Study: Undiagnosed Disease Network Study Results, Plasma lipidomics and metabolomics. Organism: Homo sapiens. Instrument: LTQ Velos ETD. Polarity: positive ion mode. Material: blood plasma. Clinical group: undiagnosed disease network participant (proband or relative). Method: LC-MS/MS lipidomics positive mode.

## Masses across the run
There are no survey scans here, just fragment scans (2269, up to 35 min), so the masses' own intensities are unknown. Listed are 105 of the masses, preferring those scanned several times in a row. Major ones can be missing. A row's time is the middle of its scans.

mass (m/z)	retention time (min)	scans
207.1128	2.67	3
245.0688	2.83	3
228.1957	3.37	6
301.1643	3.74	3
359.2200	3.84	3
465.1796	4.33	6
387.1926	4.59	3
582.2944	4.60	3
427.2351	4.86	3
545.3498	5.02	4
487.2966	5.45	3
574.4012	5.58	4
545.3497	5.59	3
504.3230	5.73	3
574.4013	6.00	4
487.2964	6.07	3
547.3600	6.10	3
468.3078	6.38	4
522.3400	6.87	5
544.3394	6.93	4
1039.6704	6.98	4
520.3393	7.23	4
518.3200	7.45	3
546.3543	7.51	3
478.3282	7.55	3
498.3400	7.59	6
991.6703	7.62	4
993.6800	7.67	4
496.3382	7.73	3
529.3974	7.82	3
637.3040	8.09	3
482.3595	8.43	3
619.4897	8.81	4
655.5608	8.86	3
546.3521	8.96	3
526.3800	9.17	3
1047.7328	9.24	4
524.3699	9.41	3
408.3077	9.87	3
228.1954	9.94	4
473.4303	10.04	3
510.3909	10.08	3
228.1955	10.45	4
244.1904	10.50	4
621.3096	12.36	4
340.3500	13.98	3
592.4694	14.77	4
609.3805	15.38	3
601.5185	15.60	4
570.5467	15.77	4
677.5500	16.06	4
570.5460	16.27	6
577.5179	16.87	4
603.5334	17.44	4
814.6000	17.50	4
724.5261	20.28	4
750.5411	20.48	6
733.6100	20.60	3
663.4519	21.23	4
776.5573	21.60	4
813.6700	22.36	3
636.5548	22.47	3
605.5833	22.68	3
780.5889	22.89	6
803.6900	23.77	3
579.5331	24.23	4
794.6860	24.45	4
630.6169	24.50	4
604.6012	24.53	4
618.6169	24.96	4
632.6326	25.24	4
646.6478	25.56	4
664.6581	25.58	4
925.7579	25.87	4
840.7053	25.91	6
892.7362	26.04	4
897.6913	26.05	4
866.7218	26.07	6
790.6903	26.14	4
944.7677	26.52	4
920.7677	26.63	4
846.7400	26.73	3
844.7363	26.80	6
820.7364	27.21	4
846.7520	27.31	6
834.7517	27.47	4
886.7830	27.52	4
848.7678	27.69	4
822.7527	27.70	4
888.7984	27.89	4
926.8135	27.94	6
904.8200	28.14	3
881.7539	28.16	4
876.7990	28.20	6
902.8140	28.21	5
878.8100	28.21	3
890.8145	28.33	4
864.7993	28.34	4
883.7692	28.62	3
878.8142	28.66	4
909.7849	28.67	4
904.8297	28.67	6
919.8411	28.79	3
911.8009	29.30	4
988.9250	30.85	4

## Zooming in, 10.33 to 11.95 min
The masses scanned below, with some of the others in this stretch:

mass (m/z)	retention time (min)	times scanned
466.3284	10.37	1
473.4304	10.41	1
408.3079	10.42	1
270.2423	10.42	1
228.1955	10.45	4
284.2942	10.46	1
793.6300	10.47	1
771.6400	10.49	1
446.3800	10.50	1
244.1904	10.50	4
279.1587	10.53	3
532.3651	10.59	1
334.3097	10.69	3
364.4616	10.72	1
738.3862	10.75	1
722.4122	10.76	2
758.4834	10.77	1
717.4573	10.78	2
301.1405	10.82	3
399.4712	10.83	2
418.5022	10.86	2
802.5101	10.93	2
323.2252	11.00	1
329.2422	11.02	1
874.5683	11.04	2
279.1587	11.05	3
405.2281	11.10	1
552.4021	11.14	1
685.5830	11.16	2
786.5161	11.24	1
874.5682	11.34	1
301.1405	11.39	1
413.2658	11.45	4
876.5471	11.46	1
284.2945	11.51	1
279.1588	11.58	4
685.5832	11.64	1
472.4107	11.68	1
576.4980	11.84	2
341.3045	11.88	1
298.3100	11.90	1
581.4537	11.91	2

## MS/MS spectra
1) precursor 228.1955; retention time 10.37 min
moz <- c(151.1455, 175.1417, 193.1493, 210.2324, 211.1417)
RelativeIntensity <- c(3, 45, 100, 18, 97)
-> Ion formula probably C13H26NO2+. Much of the strong signal is not assigned to this ion.

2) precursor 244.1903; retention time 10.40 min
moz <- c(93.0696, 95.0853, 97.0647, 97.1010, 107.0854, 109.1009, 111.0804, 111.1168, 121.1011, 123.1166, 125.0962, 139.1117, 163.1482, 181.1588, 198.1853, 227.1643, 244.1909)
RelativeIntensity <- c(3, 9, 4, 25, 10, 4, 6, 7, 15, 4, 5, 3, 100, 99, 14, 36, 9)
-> The ion is C13H26NO3+. (p = 1.00)

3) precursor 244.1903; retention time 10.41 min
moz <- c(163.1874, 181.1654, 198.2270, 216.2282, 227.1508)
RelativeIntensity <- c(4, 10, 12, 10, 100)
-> Ion formula probably C13H26NO3+. This scan alone may not settle the call.

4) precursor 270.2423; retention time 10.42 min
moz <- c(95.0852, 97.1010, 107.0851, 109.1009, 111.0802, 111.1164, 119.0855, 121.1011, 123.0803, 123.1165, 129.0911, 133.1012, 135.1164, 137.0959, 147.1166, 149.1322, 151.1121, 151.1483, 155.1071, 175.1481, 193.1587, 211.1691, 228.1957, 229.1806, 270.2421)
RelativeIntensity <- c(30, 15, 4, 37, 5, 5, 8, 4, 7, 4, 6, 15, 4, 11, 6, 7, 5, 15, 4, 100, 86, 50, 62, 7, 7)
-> The ion is C16H32NO2+. (p = 0.99)

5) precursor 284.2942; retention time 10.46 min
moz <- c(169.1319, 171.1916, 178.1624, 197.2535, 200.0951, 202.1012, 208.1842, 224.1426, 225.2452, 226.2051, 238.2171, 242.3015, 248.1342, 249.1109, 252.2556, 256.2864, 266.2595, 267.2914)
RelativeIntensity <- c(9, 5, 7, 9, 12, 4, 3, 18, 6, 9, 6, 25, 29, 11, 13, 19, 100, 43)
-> The ion is C18H38NO+. (p = 0.94)

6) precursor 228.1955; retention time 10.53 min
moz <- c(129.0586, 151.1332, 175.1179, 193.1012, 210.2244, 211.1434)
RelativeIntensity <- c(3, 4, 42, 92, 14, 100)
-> Ion formula probably C13H26NO2+. This scan alone may not settle the call. Much of the strong signal is not assigned to this ion.

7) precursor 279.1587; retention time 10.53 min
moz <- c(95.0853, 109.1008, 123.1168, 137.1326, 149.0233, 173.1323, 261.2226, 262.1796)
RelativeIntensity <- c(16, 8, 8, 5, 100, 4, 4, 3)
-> Assigned product ions: 149.0233 C8H5O3+, 123.1168 C9H15+, 95.0853 C7H11+. [M+H]+ of C16H22O4; a weak lead is Dibutyl phthalate, CCCCOC(=O)c1ccccc1C(=O)OCCCC or something close to it. (p = 0.50)

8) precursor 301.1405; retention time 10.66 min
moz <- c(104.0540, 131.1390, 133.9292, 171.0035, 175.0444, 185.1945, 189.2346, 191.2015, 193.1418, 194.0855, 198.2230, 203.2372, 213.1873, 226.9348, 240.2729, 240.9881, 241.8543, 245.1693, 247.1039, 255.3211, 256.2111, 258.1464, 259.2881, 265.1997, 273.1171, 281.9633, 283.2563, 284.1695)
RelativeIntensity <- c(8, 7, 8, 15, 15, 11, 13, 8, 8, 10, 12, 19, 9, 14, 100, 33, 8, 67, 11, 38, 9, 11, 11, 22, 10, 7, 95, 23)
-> Ion formula probably C16H22NaO4+. This scan alone may not settle the call. Much of the strong signal is not assigned to this ion.

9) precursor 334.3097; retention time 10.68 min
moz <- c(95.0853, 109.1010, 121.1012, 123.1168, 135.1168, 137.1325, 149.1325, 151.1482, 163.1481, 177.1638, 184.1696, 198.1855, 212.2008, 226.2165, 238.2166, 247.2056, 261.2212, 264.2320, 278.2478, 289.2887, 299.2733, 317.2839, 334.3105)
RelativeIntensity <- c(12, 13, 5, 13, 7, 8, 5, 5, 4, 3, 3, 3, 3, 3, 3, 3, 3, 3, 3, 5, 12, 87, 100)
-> Fragment formulas: 317.2839 C22H37O+, 109.1010 C8H13+. The ion is C22H40NO+. (p = 1.00)

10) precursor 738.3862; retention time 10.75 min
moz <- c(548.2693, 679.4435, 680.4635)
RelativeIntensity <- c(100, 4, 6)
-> Likely Antioxidant TH-1790, Cc1cc(C(C)(C)C)c(O)c(C)c1Cn1c(=O)n(Cc2c(C)cc(C(C)(C)C)c(O)c2C)c(=O)n(Cc2c(C)cc(C(C)(C)C)c(O)c2C)c1=O (C42H57N3O6, [M+K]+). Another ion of the same compound would help confirm this. (p = 0.71)

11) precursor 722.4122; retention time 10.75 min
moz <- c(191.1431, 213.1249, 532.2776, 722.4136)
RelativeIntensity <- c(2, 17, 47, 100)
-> Comes out with scan 10, and the two masses fit one molecule, C42H57N3O6, as [M+K]+ there and [M+Na]+ here. [M+Na]+ of C42H57N3O6; best candidate, uncertain: Antioxidant TH-1790, Cc1cc(C(C)(C)C)c(O)c(C)c1Cn1c(=O)n(Cc2c(C)cc(C(C)(C)C)c(O)c2C)c(=O)n(Cc2c(C)cc(C(C)(C)C)c(O)c2C)c1=O. (p = 0.57).
Possible structures for C42H57N3O6 [M+Na]+ (probability):
  Antioxidant TH-1790, Cc1cc(C(C)(C)C)c(O)c(C)c1Cn1c(=O)n(Cc2c(C)cc(C(C)(C)C)c(O)c2C)c(=O)n(Cc2c(C)cc(C(C)(C)C)c(O)c2C)c1=O 57%
  CCc1cc(Cn2c(=O)n(Cc3cc(CC)c(O)c(C(C)(C)C)c3)c(=O)n(Cc3cc(CC)c(O)c(C(C)(C)C)c3)c2=O)cc(C(C)(C)C)c1O 4%
  CC(C)c1cc(Cn2c(=O)n(Cc3cc(C(C)C)c(O)c(C(C)C)c3)c(=O)n(Cc3cc(C(C)C)c(O)c(C(C)C)c3)c2=O)cc(C(C)C)c1O 4%
  something else 35%

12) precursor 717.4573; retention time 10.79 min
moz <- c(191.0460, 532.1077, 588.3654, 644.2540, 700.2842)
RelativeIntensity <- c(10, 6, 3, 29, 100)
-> Elutes with scan 10, and together they fit one molecule, C42H57N3O6, as [M+K]+ there and [M+NH4]+ here. So this ion is probably C42H61N4O6+.

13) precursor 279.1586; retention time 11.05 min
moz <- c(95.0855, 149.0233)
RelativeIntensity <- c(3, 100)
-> [M+H]+ of C16H22O4; a weak lead is Dibutyl phthalate, CCCCOC(=O)c1ccccc1C(=O)OCCCC or something close to it. (p = 0.52) Likely class: Benzene and substituted derivatives.

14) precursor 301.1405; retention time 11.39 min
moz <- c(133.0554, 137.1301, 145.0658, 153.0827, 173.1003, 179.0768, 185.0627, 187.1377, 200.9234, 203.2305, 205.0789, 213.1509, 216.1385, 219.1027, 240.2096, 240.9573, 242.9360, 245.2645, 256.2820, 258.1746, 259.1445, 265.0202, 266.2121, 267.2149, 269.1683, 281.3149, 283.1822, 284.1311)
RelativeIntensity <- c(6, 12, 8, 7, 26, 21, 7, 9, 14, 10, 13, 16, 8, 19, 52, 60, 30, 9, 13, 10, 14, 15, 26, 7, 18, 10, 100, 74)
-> The ion is C16H22NaO4+. Another ion of the same compound would help confirm this. Much of the strong signal is not assigned to this ion.

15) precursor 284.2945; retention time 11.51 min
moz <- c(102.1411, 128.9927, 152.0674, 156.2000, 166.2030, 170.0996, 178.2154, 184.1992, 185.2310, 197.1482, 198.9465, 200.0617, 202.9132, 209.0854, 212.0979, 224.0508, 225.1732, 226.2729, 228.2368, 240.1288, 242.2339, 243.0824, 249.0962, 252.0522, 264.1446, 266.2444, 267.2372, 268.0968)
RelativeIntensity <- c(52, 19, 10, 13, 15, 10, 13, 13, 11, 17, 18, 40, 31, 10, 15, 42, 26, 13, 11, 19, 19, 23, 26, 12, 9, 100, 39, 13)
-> Ion formula probably C18H38NO+. Much of the strong signal is not assigned to this ion.

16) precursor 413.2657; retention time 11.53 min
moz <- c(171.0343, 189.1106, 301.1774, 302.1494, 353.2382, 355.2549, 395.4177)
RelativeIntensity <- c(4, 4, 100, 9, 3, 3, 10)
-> Ion formula probably C24H38NaO4+. (p = 0.71) Likely class: Phenol esters.

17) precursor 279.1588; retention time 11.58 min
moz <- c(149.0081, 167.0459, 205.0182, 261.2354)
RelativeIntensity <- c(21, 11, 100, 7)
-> The ion is C16H23O4+. This scan alone may not settle the call. Much of the strong signal is not assigned to this ion.

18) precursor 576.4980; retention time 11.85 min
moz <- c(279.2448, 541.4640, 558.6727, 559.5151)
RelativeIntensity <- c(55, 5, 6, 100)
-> Ion formula probably C36H66NO4+. This scan alone may not settle the call. Much of the strong signal is not assigned to this ion.

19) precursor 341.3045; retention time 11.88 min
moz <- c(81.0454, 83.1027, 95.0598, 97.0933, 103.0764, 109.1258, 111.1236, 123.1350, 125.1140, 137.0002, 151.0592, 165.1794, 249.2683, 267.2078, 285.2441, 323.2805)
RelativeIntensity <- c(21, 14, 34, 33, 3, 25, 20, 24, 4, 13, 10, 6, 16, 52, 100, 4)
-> Ion formula probably C21H41O3+. This scan alone may not settle the call. Much of the strong signal is not assigned to this ion.

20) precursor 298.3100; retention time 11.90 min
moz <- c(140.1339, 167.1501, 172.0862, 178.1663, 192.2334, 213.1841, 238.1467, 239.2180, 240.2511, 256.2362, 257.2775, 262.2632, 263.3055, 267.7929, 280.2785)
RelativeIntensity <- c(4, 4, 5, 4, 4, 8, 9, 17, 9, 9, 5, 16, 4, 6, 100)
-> Ion formula probably C19H40NO+.

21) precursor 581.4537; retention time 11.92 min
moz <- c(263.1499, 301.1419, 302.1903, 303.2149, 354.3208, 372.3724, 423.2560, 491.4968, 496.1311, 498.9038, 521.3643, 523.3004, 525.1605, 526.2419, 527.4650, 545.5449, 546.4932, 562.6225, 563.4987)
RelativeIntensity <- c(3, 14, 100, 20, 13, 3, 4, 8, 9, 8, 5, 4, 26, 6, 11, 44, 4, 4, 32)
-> Ion formula probably C36H62NaO4+. Another ion of the same compound would help confirm this.

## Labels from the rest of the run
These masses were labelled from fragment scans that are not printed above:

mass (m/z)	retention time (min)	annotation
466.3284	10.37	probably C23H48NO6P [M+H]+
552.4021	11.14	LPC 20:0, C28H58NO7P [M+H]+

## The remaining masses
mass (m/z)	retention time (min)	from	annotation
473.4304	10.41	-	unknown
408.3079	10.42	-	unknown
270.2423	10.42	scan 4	C16H32NO2+
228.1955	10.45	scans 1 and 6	tentatively C13H26NO2+ (the spectrum may be mixed)
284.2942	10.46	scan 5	C18H38NO+
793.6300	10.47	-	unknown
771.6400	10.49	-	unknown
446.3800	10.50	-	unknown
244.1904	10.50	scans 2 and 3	C13H26NO3+
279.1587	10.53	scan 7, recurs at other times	tentatively Dibutyl phthalate or an isomer, C16H22O4 [M+H]+, usually a lab contaminant (perhaps background, or a peak's tail)
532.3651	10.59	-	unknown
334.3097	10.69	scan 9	C22H40NO+
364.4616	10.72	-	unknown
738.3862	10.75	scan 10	likely Antioxidant TH-1790, C42H57N3O6 [M+K]+, usually a lab contaminant
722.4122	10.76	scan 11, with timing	probably [M+Na]+ of the molecule that gives 738.3862 (likely Antioxidant TH-1790), usually a lab contaminant
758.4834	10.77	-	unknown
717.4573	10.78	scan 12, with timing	probably [M+NH4]+ of the molecule that gives 738.3862 (likely Antioxidant TH-1790), usually a lab contaminant
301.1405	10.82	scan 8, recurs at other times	tentatively C16H22NaO4+ (the spectrum may be mixed) (perhaps background, or a peak's tail)
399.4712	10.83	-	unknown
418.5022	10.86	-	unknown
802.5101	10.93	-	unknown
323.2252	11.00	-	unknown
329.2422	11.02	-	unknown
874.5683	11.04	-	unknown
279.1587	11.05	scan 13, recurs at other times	tentatively Dibutyl phthalate or an isomer, C16H22O4 [M+H]+, usually a lab contaminant (perhaps background, or a peak's tail)
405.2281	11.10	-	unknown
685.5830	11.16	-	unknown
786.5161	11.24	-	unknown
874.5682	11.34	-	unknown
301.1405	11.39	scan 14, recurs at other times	probably C16H22NaO4+ (the spectrum may be mixed) (perhaps background, or a peak's tail)
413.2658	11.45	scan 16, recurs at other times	tentatively C24H38NaO4+ (perhaps background, or a peak's tail)
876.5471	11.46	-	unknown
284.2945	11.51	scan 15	tentatively C18H38NO+ (the spectrum may be mixed)
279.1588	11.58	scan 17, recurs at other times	probably C16H23O4+ (the spectrum may be mixed) (perhaps background, or a peak's tail)
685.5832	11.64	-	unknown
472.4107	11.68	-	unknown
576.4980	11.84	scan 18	tentatively C36H66NO4+ (the spectrum may be mixed)
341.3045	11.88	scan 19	tentatively C21H41O3+ (the spectrum may be mixed)
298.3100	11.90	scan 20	tentatively C19H40NO+
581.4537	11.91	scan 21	tentatively C36H62NaO4+

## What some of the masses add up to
- At 10.75 min, 3 masses probably come from one molecule, likely Antioxidant TH-1790 (C42H57N3O6), usually a lab contaminant: 738.3862 [M+K]+, 722.4122 [M+Na]+ and 717.4573 [M+NH4]+.